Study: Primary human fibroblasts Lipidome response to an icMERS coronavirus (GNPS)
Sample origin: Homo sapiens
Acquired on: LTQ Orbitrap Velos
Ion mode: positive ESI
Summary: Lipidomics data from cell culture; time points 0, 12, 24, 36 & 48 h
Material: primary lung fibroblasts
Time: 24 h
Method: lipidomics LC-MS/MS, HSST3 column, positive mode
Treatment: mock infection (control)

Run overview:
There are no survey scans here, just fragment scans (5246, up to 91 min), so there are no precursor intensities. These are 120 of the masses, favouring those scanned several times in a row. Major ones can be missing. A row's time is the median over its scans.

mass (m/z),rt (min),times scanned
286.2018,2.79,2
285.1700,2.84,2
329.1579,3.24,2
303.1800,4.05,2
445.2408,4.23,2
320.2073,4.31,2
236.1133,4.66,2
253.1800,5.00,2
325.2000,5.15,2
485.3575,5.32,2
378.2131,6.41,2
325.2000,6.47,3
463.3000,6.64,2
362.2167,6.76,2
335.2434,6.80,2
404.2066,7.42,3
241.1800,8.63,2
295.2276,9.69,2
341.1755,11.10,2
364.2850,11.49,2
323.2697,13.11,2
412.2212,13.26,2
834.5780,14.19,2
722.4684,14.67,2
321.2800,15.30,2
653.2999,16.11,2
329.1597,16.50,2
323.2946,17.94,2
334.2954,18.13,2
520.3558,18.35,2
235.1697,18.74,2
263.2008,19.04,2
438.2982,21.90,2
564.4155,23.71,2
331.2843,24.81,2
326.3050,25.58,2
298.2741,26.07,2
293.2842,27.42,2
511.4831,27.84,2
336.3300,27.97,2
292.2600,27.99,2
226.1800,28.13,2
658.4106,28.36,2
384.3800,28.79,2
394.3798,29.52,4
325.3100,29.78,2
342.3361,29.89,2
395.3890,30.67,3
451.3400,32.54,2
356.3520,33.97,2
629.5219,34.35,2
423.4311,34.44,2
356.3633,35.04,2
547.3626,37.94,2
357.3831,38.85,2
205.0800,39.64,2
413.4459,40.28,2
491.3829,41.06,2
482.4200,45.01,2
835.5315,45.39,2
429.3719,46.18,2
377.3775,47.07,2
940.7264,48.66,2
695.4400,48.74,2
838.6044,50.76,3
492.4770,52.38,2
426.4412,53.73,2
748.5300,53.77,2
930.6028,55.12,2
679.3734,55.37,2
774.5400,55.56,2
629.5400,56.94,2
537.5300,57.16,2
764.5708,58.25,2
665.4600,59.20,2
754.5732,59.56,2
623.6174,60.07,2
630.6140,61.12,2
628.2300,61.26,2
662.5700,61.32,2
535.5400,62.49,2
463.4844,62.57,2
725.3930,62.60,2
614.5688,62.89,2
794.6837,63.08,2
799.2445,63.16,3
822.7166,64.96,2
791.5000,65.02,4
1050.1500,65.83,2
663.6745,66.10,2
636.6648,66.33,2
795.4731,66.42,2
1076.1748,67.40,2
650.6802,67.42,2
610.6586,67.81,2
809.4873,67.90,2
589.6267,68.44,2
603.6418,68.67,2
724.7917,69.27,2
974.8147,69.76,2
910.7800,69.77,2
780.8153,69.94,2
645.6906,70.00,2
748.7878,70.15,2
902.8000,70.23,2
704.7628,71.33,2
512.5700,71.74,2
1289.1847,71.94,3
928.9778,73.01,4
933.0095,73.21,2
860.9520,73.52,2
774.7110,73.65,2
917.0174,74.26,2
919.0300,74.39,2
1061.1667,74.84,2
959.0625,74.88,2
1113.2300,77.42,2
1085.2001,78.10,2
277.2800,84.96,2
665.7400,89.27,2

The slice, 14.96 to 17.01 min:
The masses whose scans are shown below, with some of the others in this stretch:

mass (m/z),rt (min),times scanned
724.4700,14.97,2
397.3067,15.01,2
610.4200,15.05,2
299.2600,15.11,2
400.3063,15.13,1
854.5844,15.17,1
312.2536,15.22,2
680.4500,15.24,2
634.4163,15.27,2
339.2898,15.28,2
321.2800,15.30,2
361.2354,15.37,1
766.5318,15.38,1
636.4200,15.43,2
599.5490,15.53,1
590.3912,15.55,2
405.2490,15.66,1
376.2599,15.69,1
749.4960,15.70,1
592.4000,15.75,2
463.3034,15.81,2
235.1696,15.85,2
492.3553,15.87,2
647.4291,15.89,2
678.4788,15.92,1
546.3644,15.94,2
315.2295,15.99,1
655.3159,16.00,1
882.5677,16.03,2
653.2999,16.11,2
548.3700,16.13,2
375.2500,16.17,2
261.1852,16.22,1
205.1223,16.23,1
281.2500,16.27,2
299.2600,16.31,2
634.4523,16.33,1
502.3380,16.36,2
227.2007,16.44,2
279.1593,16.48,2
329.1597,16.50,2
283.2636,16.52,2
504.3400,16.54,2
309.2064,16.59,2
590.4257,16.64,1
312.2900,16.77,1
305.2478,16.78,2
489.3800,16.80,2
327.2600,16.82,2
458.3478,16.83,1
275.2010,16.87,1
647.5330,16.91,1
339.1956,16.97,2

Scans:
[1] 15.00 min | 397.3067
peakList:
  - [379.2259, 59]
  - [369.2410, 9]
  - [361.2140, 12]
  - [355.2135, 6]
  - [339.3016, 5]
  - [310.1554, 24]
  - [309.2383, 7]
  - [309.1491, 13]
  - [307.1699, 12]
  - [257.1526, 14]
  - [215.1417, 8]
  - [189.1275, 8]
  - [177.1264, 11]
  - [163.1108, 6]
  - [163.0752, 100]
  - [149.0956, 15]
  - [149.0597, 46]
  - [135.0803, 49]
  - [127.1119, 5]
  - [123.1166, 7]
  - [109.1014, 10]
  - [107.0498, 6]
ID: Fragments with one fitting formula: 123.1166 C9H15+, 109.1014 C8H13+. Formula: undetermined. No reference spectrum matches.

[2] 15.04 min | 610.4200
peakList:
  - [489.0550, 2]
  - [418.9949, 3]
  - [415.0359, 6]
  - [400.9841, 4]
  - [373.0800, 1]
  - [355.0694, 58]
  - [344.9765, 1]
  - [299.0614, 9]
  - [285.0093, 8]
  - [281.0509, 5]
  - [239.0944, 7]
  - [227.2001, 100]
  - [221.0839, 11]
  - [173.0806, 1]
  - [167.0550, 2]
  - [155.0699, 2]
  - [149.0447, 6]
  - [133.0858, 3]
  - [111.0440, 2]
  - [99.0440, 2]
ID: Likely siloxane background ion. Confidence 0.95.

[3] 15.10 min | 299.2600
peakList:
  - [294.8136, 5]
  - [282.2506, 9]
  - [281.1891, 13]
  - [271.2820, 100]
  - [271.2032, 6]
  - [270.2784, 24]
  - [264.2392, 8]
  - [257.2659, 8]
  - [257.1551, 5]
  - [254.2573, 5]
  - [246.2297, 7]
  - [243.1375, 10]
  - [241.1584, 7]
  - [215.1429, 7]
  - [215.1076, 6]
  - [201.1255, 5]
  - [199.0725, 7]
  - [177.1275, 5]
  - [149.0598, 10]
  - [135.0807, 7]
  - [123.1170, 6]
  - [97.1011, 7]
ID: Tentative composition C18H35O3+. This scan alone may not settle the call.

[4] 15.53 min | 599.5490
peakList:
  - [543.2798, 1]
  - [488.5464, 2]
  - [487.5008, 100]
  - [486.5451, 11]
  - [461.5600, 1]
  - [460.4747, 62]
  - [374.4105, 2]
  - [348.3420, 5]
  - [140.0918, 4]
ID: Likely formula C35H66N8 ([M+H]+, ion C35H67N8+). This scan alone may not settle the call. Confidence 0.79.
Chance of each structure for C35H66N8 [M+H]+:
- 20% CC(C)(C)CC(C)(C)Nc1nc2nc(n1)N(C1CC(C)(C)NC(C)(C)C1)CCCCCCN2C1CC(C)(C)NC(C)(C)C1
- 5% Cc1nc(NC2CCCCC2)nc(N(CCCCCCN(C)C2CC(C)(C)NC(C)(C)C2)C2CC(C)(C)NC(C)(C)C2)n1
- 75% other

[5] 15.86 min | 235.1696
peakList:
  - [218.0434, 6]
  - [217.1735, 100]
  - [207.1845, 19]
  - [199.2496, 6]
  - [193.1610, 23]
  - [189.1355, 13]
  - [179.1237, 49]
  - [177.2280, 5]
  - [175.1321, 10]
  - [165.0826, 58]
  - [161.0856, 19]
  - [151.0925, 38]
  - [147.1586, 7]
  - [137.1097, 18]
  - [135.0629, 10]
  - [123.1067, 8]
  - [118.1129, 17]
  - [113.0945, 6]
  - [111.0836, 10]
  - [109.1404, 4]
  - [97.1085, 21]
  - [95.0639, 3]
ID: The ion is C15H23O2+. This scan alone may not settle the call. Some main peaks are unassigned, so the spectrum may be mixed.

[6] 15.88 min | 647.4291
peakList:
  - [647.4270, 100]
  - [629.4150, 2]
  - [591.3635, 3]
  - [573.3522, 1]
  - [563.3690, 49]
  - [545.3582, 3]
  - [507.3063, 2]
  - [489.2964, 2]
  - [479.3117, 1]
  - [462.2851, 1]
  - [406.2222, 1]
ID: Candidate ion formulas, none certain: C34H64O9P+, score 0.42. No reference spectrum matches.

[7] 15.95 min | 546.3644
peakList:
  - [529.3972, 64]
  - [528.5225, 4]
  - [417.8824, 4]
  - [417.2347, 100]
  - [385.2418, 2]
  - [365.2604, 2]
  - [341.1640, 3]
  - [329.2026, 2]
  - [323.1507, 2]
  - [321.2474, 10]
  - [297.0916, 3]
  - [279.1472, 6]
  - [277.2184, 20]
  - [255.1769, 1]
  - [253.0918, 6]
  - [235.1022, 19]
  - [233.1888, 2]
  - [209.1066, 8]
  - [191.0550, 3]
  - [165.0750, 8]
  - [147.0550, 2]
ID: The ion is C28H52NO9+. Confidence 0.98. Class: Benzene and substituted derivatives. This scan alone may not settle the call.

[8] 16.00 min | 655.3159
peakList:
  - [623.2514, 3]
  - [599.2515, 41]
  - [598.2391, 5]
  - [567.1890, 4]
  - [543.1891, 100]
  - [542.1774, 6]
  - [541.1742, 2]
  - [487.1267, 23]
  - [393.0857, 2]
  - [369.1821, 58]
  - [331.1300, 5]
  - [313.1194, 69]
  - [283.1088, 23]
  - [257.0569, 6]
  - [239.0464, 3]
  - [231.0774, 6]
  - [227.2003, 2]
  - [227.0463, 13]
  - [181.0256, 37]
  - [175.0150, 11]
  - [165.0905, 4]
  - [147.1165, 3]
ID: Mass differences fit C4H8 to 599.2515. Candidate ion formulas, none certain: C40H44N2NaO5+, score 0.11. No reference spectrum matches.

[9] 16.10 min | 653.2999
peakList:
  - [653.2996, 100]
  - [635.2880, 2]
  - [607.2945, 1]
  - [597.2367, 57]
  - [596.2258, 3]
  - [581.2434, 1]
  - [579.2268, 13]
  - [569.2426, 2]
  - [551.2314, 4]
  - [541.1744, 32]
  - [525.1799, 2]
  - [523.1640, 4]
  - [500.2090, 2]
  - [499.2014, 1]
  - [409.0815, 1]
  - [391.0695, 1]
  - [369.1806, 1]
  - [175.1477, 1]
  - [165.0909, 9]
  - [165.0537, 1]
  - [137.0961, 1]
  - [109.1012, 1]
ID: Mass differences fit C4H8 to 597.2367. Candidate ion formulas, none certain: C29H49O16+, score 0.77. The first would be C29H48O16 as [M+H]+. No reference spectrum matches.

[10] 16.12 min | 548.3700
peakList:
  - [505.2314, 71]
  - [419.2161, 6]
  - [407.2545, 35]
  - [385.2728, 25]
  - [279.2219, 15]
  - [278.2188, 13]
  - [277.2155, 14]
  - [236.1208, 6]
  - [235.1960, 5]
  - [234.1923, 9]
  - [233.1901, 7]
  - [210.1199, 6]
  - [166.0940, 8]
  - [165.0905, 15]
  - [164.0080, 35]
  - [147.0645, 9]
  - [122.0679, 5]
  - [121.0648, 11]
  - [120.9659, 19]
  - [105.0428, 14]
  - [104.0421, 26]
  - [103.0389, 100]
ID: Tentative composition C28H55NO7P+. The call may need more than this one scan. Confidence 0.68.

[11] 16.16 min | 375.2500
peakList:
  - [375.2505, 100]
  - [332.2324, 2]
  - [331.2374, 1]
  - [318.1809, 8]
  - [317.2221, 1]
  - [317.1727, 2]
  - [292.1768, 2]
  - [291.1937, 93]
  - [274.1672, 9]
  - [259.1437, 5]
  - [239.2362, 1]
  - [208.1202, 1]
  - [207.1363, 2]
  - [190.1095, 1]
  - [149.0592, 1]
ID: Formula: undetermined. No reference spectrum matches.

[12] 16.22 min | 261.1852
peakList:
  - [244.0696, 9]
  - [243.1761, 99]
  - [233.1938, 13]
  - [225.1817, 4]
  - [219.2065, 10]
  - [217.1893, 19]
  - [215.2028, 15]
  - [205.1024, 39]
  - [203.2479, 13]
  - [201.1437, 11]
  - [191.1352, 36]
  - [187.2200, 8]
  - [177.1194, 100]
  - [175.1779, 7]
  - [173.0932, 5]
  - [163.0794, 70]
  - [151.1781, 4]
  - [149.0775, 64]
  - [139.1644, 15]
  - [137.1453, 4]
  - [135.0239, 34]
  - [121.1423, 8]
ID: Mass differences fit H2O to 243.1761. Tentative composition C17H25O2+. Some main peaks are unassigned, so the spectrum may be mixed.

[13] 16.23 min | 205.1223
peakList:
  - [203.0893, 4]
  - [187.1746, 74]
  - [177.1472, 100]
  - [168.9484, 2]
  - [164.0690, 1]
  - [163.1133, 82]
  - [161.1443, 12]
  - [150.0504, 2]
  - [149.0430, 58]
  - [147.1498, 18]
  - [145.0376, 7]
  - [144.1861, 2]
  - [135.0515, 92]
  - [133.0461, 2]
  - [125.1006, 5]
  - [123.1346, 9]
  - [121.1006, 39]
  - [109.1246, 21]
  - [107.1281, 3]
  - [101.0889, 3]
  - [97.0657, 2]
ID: Mass differences fit C2H2O to 163.1133. Formula: undetermined. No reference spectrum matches.

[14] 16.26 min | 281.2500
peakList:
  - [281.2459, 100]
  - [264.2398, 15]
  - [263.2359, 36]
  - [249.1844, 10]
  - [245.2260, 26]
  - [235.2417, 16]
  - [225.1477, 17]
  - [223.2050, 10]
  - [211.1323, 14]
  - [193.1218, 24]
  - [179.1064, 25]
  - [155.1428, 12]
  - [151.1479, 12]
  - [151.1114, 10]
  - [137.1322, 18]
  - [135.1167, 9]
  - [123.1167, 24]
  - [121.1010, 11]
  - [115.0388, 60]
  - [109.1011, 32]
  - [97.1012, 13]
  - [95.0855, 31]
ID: Tentative composition C18H33O2+. Confidence 0.72.

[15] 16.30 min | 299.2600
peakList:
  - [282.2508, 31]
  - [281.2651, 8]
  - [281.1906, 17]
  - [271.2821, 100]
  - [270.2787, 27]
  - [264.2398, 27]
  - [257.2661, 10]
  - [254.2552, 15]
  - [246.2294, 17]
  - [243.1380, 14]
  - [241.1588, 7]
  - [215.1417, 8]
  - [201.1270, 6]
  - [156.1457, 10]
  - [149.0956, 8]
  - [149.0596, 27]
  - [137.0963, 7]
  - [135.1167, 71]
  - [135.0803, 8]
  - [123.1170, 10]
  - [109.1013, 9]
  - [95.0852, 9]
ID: Tentative composition C18H35O3+.

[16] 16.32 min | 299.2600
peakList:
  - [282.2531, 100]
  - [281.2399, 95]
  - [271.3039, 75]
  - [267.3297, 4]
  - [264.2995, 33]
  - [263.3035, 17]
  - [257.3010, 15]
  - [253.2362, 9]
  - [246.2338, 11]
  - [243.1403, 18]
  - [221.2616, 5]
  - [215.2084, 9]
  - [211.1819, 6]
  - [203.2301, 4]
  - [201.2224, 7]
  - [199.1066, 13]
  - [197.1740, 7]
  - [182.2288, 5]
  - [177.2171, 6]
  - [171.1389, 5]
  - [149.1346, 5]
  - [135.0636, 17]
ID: Tentative composition C18H35O3+. This scan alone may not settle the call. Some main peaks are unassigned, so the spectrum may be mixed.

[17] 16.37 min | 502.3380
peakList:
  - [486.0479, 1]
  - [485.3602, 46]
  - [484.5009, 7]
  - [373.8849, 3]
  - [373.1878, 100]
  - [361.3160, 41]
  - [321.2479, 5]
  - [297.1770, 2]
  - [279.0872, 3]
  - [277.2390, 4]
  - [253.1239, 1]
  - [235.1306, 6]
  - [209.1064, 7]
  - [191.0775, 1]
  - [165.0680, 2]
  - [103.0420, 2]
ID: The ion is C26H48NO8+. Confidence 0.97. Class: Benzene and substituted derivatives. This scan alone may not settle the call.

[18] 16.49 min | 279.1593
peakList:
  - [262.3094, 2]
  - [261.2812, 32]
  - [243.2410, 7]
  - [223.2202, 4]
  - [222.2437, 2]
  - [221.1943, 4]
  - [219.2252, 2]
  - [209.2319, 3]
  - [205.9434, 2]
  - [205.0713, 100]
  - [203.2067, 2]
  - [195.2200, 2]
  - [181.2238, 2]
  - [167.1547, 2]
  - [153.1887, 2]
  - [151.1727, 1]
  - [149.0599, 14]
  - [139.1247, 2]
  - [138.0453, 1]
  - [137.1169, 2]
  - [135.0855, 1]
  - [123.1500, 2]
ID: The ion is C16H23O4+. This scan alone may not settle the call. Some main peaks are unassigned, so the spectrum may be mixed.

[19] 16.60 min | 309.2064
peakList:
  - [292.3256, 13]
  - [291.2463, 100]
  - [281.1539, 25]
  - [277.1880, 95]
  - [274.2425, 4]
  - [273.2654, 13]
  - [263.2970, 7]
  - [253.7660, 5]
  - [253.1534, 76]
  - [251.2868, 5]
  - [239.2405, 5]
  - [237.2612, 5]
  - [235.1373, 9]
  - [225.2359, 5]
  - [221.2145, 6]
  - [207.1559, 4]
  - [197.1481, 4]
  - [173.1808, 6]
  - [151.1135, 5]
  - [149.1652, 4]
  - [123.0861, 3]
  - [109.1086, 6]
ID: Tentative composition C18H29O4+. This scan alone may not settle the call. Some main peaks are unassigned, so the spectrum may be mixed.

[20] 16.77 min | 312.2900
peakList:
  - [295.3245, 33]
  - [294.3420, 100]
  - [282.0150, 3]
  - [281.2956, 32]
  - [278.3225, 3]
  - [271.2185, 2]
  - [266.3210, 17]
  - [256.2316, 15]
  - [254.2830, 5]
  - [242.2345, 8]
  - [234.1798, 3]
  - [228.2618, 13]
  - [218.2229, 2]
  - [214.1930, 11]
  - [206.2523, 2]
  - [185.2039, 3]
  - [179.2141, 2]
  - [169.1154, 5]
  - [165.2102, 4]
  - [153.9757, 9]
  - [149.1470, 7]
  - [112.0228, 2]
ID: The ion is C19H38NO2+. This scan alone may not settle the call.

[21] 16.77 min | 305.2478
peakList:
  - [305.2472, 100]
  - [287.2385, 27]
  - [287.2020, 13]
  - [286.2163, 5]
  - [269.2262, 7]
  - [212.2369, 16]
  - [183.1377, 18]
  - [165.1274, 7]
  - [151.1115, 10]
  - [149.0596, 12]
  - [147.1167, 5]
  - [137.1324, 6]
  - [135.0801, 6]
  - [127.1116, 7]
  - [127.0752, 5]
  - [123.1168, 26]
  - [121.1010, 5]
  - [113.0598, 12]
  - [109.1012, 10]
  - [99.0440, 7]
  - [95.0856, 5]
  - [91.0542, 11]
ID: Mass differences fit H2O to 287.2385, 2 H2O to 269.2262. Likely formula C20H32O2 ([M+H]+, ion C20H33O2+). Confidence 0.83.

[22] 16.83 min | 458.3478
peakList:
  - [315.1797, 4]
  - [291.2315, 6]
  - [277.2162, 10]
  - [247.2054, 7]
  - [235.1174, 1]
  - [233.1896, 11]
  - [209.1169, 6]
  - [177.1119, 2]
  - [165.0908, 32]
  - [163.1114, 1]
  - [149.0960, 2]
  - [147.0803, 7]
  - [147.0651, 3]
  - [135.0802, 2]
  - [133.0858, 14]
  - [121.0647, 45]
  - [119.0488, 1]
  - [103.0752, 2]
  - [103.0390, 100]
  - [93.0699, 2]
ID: [M+NH4]+ of C25H44O6; a weak lead is CCCCCCC(C)(C)c1ccc(OCCOCCOCCOCCOCCO)cc1 or something close to it. Confidence 0.50. Class: Benzene and substituted derivatives.
Chance of each structure for C25H44O6 [M+NH4]+:
- 26% CCCCCCC(C)(C)c1ccc(OCCOCCOCCOCCOCCO)cc1
- 16% CCCCCCCCCc1ccc(OCCOCCOCCOCCOCCO)cc1
- 58% other

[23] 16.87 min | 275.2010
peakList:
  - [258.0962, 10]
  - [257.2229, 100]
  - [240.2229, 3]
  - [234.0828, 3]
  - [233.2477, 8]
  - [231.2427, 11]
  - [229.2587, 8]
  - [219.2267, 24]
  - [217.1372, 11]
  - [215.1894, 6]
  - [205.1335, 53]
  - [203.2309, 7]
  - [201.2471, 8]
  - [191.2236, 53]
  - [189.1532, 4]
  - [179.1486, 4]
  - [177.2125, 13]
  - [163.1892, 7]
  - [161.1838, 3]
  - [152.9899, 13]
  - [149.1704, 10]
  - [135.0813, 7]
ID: Tentative composition C18H27O2+. Possibly formed in the source. Some main peaks are unassigned, so the spectrum may be mixed.

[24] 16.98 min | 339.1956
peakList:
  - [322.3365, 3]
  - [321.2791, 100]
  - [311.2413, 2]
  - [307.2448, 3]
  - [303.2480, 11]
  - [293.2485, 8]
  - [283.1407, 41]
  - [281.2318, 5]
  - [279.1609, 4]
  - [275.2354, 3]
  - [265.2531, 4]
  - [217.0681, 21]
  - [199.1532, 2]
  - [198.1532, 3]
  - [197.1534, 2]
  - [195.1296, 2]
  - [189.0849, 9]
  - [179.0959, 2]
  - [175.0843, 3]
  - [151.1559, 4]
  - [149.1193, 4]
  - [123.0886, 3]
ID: The ion is C22H27O3+. This scan alone may not settle the call. Some main peaks are unassigned, so the spectrum may be mixed.

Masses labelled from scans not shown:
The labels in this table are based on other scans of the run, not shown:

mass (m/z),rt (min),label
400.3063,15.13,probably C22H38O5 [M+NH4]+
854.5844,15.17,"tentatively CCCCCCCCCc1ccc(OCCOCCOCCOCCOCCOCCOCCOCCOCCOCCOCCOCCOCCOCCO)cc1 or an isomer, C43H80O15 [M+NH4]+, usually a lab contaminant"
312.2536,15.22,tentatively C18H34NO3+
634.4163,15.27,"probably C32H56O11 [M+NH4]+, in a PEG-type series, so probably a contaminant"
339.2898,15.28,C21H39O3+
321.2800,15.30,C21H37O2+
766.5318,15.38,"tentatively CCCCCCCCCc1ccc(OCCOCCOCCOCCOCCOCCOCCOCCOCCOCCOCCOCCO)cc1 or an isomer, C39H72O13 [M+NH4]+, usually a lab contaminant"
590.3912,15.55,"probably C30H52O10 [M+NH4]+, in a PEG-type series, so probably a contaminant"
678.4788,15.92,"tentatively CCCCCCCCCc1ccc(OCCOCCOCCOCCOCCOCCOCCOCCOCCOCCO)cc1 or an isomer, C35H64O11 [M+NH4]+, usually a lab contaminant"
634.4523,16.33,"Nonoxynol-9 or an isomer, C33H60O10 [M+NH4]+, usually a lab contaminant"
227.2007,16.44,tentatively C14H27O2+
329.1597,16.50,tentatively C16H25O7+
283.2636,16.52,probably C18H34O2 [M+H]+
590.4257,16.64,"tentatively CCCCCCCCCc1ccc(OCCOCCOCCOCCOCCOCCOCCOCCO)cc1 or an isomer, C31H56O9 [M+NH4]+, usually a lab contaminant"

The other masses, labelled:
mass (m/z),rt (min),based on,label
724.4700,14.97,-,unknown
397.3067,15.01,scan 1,unknown
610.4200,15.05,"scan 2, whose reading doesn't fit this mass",unknown
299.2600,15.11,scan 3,tentatively C18H35O3+
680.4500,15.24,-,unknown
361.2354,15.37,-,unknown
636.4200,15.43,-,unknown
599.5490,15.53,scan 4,probably C35H66N8 [M+H]+
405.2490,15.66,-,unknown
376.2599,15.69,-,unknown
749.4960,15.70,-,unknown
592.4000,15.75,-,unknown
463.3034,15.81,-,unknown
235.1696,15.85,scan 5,probably C15H23O2+ (the spectrum may be mixed)
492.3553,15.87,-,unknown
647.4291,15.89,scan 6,unknown
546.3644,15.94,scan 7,"probably C28H52NO9+, in a PEG-type series, so probably a contaminant"
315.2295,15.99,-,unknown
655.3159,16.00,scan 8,unknown
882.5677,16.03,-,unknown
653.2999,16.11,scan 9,unknown
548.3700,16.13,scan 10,tentatively C28H55NO7P+
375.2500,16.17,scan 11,unknown
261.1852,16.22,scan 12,tentatively C17H25O2+ (the spectrum may be mixed)
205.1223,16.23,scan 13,unknown
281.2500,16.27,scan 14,tentatively C18H33O2+
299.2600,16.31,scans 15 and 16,tentatively C18H35O3+
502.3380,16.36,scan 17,"probably C26H48NO8+, in a PEG-type series, so probably a contaminant"
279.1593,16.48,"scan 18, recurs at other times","probably C16H23O4+ (the spectrum may be mixed) (perhaps background, or a peak's tail)"
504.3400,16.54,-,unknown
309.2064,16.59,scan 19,tentatively C18H29O4+ (the spectrum may be mixed)
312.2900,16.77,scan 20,probably C19H38NO2+
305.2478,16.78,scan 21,probably C20H32O2 [M+H]+
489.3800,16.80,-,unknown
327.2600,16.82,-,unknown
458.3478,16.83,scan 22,"tentatively CCCCCCC(C)(C)c1ccc(OCCOCCOCCOCCOCCO)cc1 or an isomer, C25H44O6 [M+NH4]+, usually a lab contaminant"
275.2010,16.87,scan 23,tentatively C18H27O2+ (the spectrum may be mixed)
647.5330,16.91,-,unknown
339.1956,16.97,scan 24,probably C22H27O3+ (the spectrum may be mixed)